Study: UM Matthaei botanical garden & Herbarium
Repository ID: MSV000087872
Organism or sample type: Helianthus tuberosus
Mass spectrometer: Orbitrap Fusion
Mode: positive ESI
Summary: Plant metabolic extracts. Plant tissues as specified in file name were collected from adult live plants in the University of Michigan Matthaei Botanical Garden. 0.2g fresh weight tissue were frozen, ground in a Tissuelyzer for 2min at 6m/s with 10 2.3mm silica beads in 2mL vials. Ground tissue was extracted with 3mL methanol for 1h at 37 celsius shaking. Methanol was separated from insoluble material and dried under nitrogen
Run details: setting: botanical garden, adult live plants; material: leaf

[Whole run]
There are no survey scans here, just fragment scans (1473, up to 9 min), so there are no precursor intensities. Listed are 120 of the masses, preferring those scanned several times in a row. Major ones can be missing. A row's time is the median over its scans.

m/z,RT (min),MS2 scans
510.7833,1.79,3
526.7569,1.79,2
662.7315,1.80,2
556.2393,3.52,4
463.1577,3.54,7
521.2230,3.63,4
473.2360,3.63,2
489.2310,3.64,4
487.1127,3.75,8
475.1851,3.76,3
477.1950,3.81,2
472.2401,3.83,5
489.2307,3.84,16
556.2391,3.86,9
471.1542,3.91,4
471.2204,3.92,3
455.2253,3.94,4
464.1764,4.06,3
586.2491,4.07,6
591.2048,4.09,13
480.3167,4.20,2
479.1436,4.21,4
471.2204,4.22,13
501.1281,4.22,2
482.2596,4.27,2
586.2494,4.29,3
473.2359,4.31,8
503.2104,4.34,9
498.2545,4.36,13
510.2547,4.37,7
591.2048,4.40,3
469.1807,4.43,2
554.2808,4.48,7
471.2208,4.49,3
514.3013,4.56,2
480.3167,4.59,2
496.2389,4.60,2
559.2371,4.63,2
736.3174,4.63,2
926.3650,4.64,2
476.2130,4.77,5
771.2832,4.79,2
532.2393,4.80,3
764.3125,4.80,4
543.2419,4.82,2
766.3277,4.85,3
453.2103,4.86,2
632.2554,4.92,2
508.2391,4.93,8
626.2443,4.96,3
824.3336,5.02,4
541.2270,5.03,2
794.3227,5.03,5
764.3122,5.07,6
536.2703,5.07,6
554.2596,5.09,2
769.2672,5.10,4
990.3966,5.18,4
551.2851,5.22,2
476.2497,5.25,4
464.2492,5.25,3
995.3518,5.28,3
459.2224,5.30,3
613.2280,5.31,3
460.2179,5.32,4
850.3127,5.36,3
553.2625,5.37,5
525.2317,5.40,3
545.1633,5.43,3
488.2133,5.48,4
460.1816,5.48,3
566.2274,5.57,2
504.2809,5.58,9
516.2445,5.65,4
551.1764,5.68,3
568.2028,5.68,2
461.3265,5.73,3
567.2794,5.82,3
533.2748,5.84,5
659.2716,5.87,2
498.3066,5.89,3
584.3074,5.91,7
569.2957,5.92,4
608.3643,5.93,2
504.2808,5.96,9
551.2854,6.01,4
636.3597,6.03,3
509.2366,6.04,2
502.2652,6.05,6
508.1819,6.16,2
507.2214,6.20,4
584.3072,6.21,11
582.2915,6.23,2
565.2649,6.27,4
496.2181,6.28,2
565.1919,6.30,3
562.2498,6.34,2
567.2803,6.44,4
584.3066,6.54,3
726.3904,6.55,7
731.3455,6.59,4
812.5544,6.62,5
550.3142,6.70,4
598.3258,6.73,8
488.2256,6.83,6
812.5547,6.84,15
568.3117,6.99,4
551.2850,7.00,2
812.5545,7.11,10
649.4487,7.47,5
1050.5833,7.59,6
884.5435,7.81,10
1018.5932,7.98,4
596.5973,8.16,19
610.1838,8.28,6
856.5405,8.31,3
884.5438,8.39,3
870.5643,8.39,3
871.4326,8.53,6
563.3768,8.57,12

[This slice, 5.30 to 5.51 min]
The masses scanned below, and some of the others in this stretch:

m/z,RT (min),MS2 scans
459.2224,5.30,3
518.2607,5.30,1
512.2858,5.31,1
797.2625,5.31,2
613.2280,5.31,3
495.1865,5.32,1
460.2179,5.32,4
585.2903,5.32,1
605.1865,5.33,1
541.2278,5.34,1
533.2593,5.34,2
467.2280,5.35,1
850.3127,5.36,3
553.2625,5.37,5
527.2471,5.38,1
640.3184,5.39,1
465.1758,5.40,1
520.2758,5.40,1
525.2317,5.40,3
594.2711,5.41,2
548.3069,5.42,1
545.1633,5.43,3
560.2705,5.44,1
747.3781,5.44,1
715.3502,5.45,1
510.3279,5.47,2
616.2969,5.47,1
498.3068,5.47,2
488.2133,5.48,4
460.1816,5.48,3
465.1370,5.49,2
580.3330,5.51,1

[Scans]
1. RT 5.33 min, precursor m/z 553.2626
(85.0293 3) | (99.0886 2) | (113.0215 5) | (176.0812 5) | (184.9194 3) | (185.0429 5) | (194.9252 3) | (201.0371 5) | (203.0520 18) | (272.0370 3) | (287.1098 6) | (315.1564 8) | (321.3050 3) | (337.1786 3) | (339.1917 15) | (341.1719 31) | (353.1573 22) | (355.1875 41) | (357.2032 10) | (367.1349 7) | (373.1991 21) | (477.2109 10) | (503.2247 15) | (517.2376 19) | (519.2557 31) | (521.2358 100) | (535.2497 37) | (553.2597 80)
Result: Ion C26H42NaO11+, likely [M+Na]+ of C26H42O11; structure open. Estimated probability 0.97.
Annotated peaks:
- 113.0215 C3H6NaO3+
- 185.0429 C6H10NaO5+
- 201.0371 C6H10NaO6+
- 203.0520 C6H12NaO6+
- 287.1098 C11H20NaO7+
- 315.1564 C17H24NaO4+
- 339.1917 C20H28NaO3+
- 341.1719 C19H26NaO4+
- 353.1573 C16H26NaO7+
- 355.1875 C20H28NaO4+ (C6H14O7 lost)
- 357.2032 C20H30NaO4+ (C6H12O7 lost)
- 373.1991 C20H30NaO5+ (C6H12O6 lost)
- 521.2358 C25H38NaO10+ (CH4O lost)
- 535.2497 C26H40NaO10+ (H2O lost)
- 553.2597 C26H42NaO11+ (precursor)

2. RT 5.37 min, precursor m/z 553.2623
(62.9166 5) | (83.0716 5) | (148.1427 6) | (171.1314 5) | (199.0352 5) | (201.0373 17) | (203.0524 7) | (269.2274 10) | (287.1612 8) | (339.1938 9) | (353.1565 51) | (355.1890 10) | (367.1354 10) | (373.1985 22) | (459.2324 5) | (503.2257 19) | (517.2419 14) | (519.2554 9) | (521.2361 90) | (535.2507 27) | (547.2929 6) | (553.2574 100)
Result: Formula candidates: C26H42NaO11+, score 0.76. The first would be C26H42O11 as [M+Na]+. If C26H42NaO11+: peaks explained: 535.2507 C26H40NaO10+, 521.2361 C25H38NaO10+, 373.1985 C20H30NaO5+, 367.1354 C16H24NaO8+, 355.1890 C20H28NaO4+, 353.1565 C16H26NaO7+, 339.1938 C20H28NaO3+, 287.1612 C16H24NaO3+, 269.2274 C20H29+, 203.0524 C6H12NaO6+, 201.0373 C6H10NaO6+. Precursor loses H2O to 535.2507, CH4O to 521.2361, 2 H2O to 517.2419, C6H12O6 to 373.1985.

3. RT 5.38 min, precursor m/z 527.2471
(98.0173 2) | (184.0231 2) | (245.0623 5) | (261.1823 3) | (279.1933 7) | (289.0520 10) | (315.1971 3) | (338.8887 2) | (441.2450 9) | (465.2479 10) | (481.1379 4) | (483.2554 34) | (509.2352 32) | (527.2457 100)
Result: Ion C24H40NaO11+, likely [M+Na]+ of C24H40O11; structure open. Estimated probability 0.73.
Annotated peaks:
- 245.0623 C8H14NaO7+
- 261.1823 C15H26NaO2+
- 279.1933 C15H28NaO3+
- 289.0520 C9H14NaO9+
- 441.2450 C21H38NaO8+ (C3H2O3 lost)
- 465.2479 C23H38NaO8+ (CH2O3 lost)
- 483.2554 C23H40NaO9+ (CO2 lost)
- 509.2352 C24H38NaO10+ (H2O lost)
- 527.2457 C24H40NaO11+ (precursor)

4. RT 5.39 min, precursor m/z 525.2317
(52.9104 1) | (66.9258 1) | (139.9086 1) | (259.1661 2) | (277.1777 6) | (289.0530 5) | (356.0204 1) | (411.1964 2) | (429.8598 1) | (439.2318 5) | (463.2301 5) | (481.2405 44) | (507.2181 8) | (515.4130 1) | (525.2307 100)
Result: Ion C24H38NaO11+, likely [M+Na]+ of C24H38O11; structure open. Estimated probability 0.94.
Annotated peaks:
- 259.1661 C15H24NaO2+
- 277.1777 C15H26NaO3+
- 289.0530 C9H14NaO9+
- 463.2301 C23H36NaO8+ (CH2O3 lost)
- 481.2405 C23H38NaO9+ (CO2 lost)
- 507.2181 C24H36NaO10+ (H2O lost)
- 525.2307 C24H38NaO11+ (precursor)

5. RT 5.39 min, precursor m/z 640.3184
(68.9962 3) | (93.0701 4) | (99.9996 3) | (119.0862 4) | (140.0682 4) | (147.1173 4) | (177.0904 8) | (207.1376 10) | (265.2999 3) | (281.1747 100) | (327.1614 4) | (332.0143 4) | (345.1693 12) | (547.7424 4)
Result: Ion formula probably C28H50NO15+. A better scan would help confirm this. Estimated probability 0.75.
Annotated peaks:
- 119.0862 C9H11+
- 147.1173 C11H15+
- 177.0904 C11H13O2+
- 207.1376 C13H19O2+
- 281.1747 C16H25O4+
- 345.1693 C20H25O5+

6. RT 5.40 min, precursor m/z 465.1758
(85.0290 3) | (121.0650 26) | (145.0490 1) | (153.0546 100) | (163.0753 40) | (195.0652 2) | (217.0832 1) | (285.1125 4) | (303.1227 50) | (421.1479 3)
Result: Ion formula C23H29O10+; adduct and structure open. Estimated probability 0.99.
Annotated peaks:
- 121.0650 C8H9O+
- 153.0546 C8H9O3+
- 163.0753 C10H11O2+
- 303.1227 C17H19O5+ (C6H10O5 lost)

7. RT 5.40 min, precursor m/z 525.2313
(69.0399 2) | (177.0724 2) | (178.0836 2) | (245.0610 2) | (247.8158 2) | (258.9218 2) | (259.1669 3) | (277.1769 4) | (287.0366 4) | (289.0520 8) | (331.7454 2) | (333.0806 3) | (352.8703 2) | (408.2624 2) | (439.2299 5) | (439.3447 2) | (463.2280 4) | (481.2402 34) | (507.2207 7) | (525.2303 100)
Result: Ion C24H38NaO11+, likely [M+Na]+ of C24H38O11; structure open. Estimated probability 0.90.
Annotated peaks:
- 259.1669 C15H24NaO2+
- 277.1769 C15H26NaO3+
- 287.0366 C9H12NaO9+
- 289.0520 C9H14NaO9+
- 439.2299 C21H36NaO8+ (C3H2O3 lost)
- 481.2402 C23H38NaO9+ (CO2 lost)
- 507.2207 C24H36NaO10+ (H2O lost)
- 525.2303 C24H38NaO11+ (precursor)

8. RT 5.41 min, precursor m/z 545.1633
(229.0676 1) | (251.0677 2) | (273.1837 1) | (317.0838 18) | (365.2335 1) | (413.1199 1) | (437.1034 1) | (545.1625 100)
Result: Ion C25H30NaO12+, likely [M+Na]+ of C25H30O12; structure open. Estimated probability 1.00.
Annotated peaks:
- 229.0676 C8H14NaO6+
- 251.0677 C14H12NaO3+
- 317.0838 C11H18NaO9+
- 413.1199 C20H22NaO8+ (C5H8O4 lost)
- 545.1625 C25H30NaO12+ (precursor)

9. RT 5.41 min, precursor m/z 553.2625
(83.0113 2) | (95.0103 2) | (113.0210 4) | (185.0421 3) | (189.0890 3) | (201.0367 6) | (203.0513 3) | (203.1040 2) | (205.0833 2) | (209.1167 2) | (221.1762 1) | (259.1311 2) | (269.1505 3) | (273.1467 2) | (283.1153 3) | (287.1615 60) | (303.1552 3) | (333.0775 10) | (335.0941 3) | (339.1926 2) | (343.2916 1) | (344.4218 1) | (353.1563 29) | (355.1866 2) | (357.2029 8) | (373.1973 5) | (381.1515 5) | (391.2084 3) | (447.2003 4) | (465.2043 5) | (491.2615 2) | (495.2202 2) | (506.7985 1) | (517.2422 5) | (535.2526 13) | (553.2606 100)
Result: Ion formula probably C26H42NaO11+. Estimated probability 0.72.
Annotated peaks:
- 113.0210 C3H6NaO3+
- 185.0421 C6H10NaO5+
- 189.0890 C10H14NaO2+
- 201.0367 C6H10NaO6+
- 269.1505 C16H22NaO2+
- 283.1153 C12H20NaO6+
- 287.1615 C16H24NaO3+
- 335.0941 C11H20NaO10+
- 353.1563 C16H26NaO7+
- 357.2029 C20H30NaO4+ (C6H12O7 lost)
- 373.1973 C20H30NaO5+ (C6H12O6 lost)
- 381.1515 C17H26NaO8+ (C9H16O3 lost)
- 391.2084 C20H32NaO6+ (C6H10O5 lost)
- 535.2526 C26H40NaO10+ (H2O lost)
- 553.2606 C26H42NaO11+ (precursor)

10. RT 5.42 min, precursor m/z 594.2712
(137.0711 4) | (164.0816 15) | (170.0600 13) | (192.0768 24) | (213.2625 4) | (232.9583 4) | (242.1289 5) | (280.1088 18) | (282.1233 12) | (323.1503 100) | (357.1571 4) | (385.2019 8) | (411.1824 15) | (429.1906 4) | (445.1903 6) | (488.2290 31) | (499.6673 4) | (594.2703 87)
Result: Ion C34H36N5O5+, likely [M+H]+ of C34H35N5O5; structure open. Estimated probability 0.78. Likely class: Carboxylic acids and derivatives.
Annotated peaks:
- 137.0711 C7H9N2O+
- 164.0816 C8H10N3O+
- 170.0600 C11H8NO+
- 192.0768 C9H10N3O2+
- 242.1289 C14H16N3O+
- 280.1088 C16H14N3O2+
- 282.1233 C16H16N3O2+
- 323.1503 C18H19N4O2+
- 411.1824 C25H23N4O2+ (C9H13NO3 lost)
- 429.1906 C25H25N4O3+ (C9H11NO2 lost)
- 445.1903 C30H25N2O2+ (C4H11N3O3 lost)
- 488.2290 C27H30N5O4+ (C7H6O lost)
- 594.2703 C34H36N5O5+ (precursor)

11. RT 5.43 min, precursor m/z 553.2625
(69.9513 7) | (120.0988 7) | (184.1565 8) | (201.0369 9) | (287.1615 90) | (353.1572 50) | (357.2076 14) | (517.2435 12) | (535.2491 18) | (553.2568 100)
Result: Formula candidates: C27H38N4NaO7+, score 0.08.

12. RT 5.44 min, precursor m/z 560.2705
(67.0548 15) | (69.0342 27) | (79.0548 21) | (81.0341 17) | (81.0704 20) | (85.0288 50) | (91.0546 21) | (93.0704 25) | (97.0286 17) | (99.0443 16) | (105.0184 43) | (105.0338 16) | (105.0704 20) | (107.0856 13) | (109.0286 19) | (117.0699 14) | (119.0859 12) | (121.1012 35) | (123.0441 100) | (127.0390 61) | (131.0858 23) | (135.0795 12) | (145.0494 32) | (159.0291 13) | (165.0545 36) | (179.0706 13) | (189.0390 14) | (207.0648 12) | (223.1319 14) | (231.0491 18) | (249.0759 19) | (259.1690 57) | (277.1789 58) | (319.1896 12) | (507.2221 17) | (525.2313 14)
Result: Ion formula probably C26H42NO12+. Estimated probability 0.89.
Annotated peaks:
- 67.0548 C5H7+
- 69.0342 C4H5O+
- 79.0548 C6H7+
- 81.0341 C5H5O+
- 81.0704 C6H9+
- 85.0288 C4H5O2+
- 91.0546 C7H7+
- 93.0704 C7H9+
- 97.0286 C5H5O2+
- 99.0443 C5H7O2+
- 105.0184 C3H5O4+
- 105.0338 C7H5O+
- 105.0704 C8H9+
- 107.0856 C8H11+
- 109.0286 C6H5O2+
- 117.0699 C9H9+
- 119.0859 C9H11+
- 121.1012 C9H13+
- 123.0441 C7H7O2+
- 127.0390 C6H7O3+
- 131.0858 C10H11+
- 135.0795 C9H11O+
- 145.0494 C6H9O4+
- 159.0291 C6H7O5+
- 165.0545 C9H9O3+
- 179.0706 C10H11O3+
- 189.0390 C7H9O6+
- 207.0648 C11H11O4+
- 231.0491 C9H11O7+
- 249.0759 C13H13O5+
- 259.1690 C17H23O2+
- 277.1789 C17H25O3+
- 319.1896 C19H27O4+
- 507.2221 C26H35O10+ (2 H2O + NH3 lost)
- 525.2313 C26H37O11+ (H2O + NH3 lost)

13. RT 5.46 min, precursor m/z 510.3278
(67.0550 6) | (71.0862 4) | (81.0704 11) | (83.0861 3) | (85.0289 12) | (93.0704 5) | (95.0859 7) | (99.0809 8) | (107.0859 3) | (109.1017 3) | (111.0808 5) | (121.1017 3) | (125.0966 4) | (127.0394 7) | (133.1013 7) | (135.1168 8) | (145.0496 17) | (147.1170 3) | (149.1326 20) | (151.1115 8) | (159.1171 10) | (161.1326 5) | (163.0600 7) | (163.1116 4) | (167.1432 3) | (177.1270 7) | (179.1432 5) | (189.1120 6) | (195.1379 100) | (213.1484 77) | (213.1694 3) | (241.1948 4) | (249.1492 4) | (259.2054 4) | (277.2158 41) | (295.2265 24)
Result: Ion C24H48NO10+, likely [M+NH4]+ of C24H44O10; structure open. Estimated probability 0.97.
Annotated peaks:
- 67.0550 C5H7+
- 81.0704 C6H9+
- 85.0289 C4H5O2+
- 93.0704 C7H9+
- 95.0859 C7H11+
- 99.0809 C6H11O+
- 111.0808 C7H11O+
- 127.0394 C6H7O3+
- 133.1013 C10H13+
- 135.1168 C10H15+
- 145.0496 C6H9O4+
- 149.1326 C11H17+
- 151.1115 C10H15O+
- 159.1171 C12H15+
- 161.1326 C12H17+
- 163.0600 C6H11O5+
- 163.1116 C11H15O+
- 177.1270 C12H17O+
- 179.1432 C12H19O+
- 189.1120 C9H17O4+
- 195.1379 C12H19O2+
- 213.1484 C12H21O3+
- 259.2054 C18H27O+
- 277.2158 C18H29O2+

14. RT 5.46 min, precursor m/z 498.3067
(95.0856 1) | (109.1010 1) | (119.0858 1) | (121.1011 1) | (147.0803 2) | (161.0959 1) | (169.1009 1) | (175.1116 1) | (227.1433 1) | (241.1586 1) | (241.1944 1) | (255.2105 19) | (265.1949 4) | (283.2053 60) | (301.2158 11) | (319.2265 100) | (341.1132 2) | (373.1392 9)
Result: Ion C26H44NO8+, likely [M+NH4]+ of C26H40O8; structure open. Estimated probability 0.96.
Annotated peaks:
- 255.2105 C19H27+
- 301.2158 C20H29O2+ (C6H15NO6 lost)
- 319.2265 C20H31O3+ (C6H13NO5 lost)

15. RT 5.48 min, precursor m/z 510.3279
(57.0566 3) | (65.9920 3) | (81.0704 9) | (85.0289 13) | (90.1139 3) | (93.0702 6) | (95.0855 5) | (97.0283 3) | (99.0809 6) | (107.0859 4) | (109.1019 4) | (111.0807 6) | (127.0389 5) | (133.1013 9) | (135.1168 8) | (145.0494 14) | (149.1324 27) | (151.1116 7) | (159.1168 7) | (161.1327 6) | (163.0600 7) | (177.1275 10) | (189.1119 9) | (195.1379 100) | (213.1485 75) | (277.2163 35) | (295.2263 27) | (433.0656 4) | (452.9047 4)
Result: Ion C24H48NO10+, likely [M+NH4]+ of C24H44O10; structure open. Estimated probability 0.96.
Annotated peaks:
- 81.0704 C6H9+
- 85.0289 C4H5O2+
- 93.0702 C7H9+
- 95.0855 C7H11+
- 99.0809 C6H11O+
- 109.1019 C8H13+
- 111.0807 C7H11O+
- 127.0389 C6H7O3+
- 133.1013 C10H13+
- 135.1168 C10H15+
- 145.0494 C6H9O4+
- 149.1324 C11H17+
- 151.1116 C10H15O+
- 159.1168 C12H15+
- 161.1327 C12H17+
- 163.0600 C6H11O5+
- 177.1275 C12H17O+
- 189.1119 C9H17O4+
- 195.1379 C12H19O2+
- 213.1485 C12H21O3+
- 277.2163 C18H29O2+

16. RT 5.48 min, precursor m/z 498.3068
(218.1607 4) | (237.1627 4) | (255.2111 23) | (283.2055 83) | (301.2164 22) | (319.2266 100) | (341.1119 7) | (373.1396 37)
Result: Ion C26H44NO8+, likely [M+NH4]+ of C26H40O8; structure open. Estimated probability 0.95.
Annotated peaks:
- 255.2111 C19H27+
- 301.2164 C20H29O2+ (C6H15NO6 lost)
- 319.2266 C20H31O3+ (C6H13NO5 lost)

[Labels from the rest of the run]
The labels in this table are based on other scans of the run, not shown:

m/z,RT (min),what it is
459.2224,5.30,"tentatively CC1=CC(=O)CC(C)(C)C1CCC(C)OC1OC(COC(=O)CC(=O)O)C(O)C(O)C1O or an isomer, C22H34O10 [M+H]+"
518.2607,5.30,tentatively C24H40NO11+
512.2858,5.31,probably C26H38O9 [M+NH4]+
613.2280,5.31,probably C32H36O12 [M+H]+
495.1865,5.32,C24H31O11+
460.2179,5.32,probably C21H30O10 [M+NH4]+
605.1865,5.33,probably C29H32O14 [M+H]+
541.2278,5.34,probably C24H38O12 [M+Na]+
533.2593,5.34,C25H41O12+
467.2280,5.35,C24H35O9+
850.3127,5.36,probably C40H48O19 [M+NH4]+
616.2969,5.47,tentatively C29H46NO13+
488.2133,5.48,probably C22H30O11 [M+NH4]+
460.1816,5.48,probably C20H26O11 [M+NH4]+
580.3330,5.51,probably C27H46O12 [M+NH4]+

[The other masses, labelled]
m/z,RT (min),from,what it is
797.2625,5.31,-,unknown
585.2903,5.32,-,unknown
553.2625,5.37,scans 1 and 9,probably C26H42O11 [M+Na]+
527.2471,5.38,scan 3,probably C24H40O11 [M+Na]+
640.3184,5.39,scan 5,tentatively C28H50NO15+
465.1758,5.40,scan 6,C23H29O10+
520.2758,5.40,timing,probably [M+NH4]+ of the molecule that gives 525.2317 (C24H38O11)
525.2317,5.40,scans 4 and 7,probably C24H38O11 [M+Na]+
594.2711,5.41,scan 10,probably C34H35N5O5 [M+H]+
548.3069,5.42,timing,probably [M+NH4]+ of the molecule that gives 553.2625 (C26H42O11)
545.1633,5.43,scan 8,probably C25H30O12 [M+Na]+
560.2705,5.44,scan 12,tentatively C26H42NO12+
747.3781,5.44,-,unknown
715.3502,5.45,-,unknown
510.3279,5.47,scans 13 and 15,probably C24H44O10 [M+NH4]+
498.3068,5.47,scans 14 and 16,probably C26H40O8 [M+NH4]+
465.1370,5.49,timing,probably [M+Na]+ of the molecule that gives 460.1816 (C20H26O11)

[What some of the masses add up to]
- At 5.37 min, 2 masses probably come from one molecule, C26H42O11: 553.2625 [M+Na]+ and 548.3069 [M+NH4]+.
- At 5.40 min, 2 masses probably come from one molecule, C24H38O11: 525.2317 [M+Na]+ and 520.2758 [M+NH4]+.
- At 5.48 min, 2 masses probably come from one molecule, C20H26O11: 460.1816 [M+NH4]+ and 465.1370 [M+Na]+.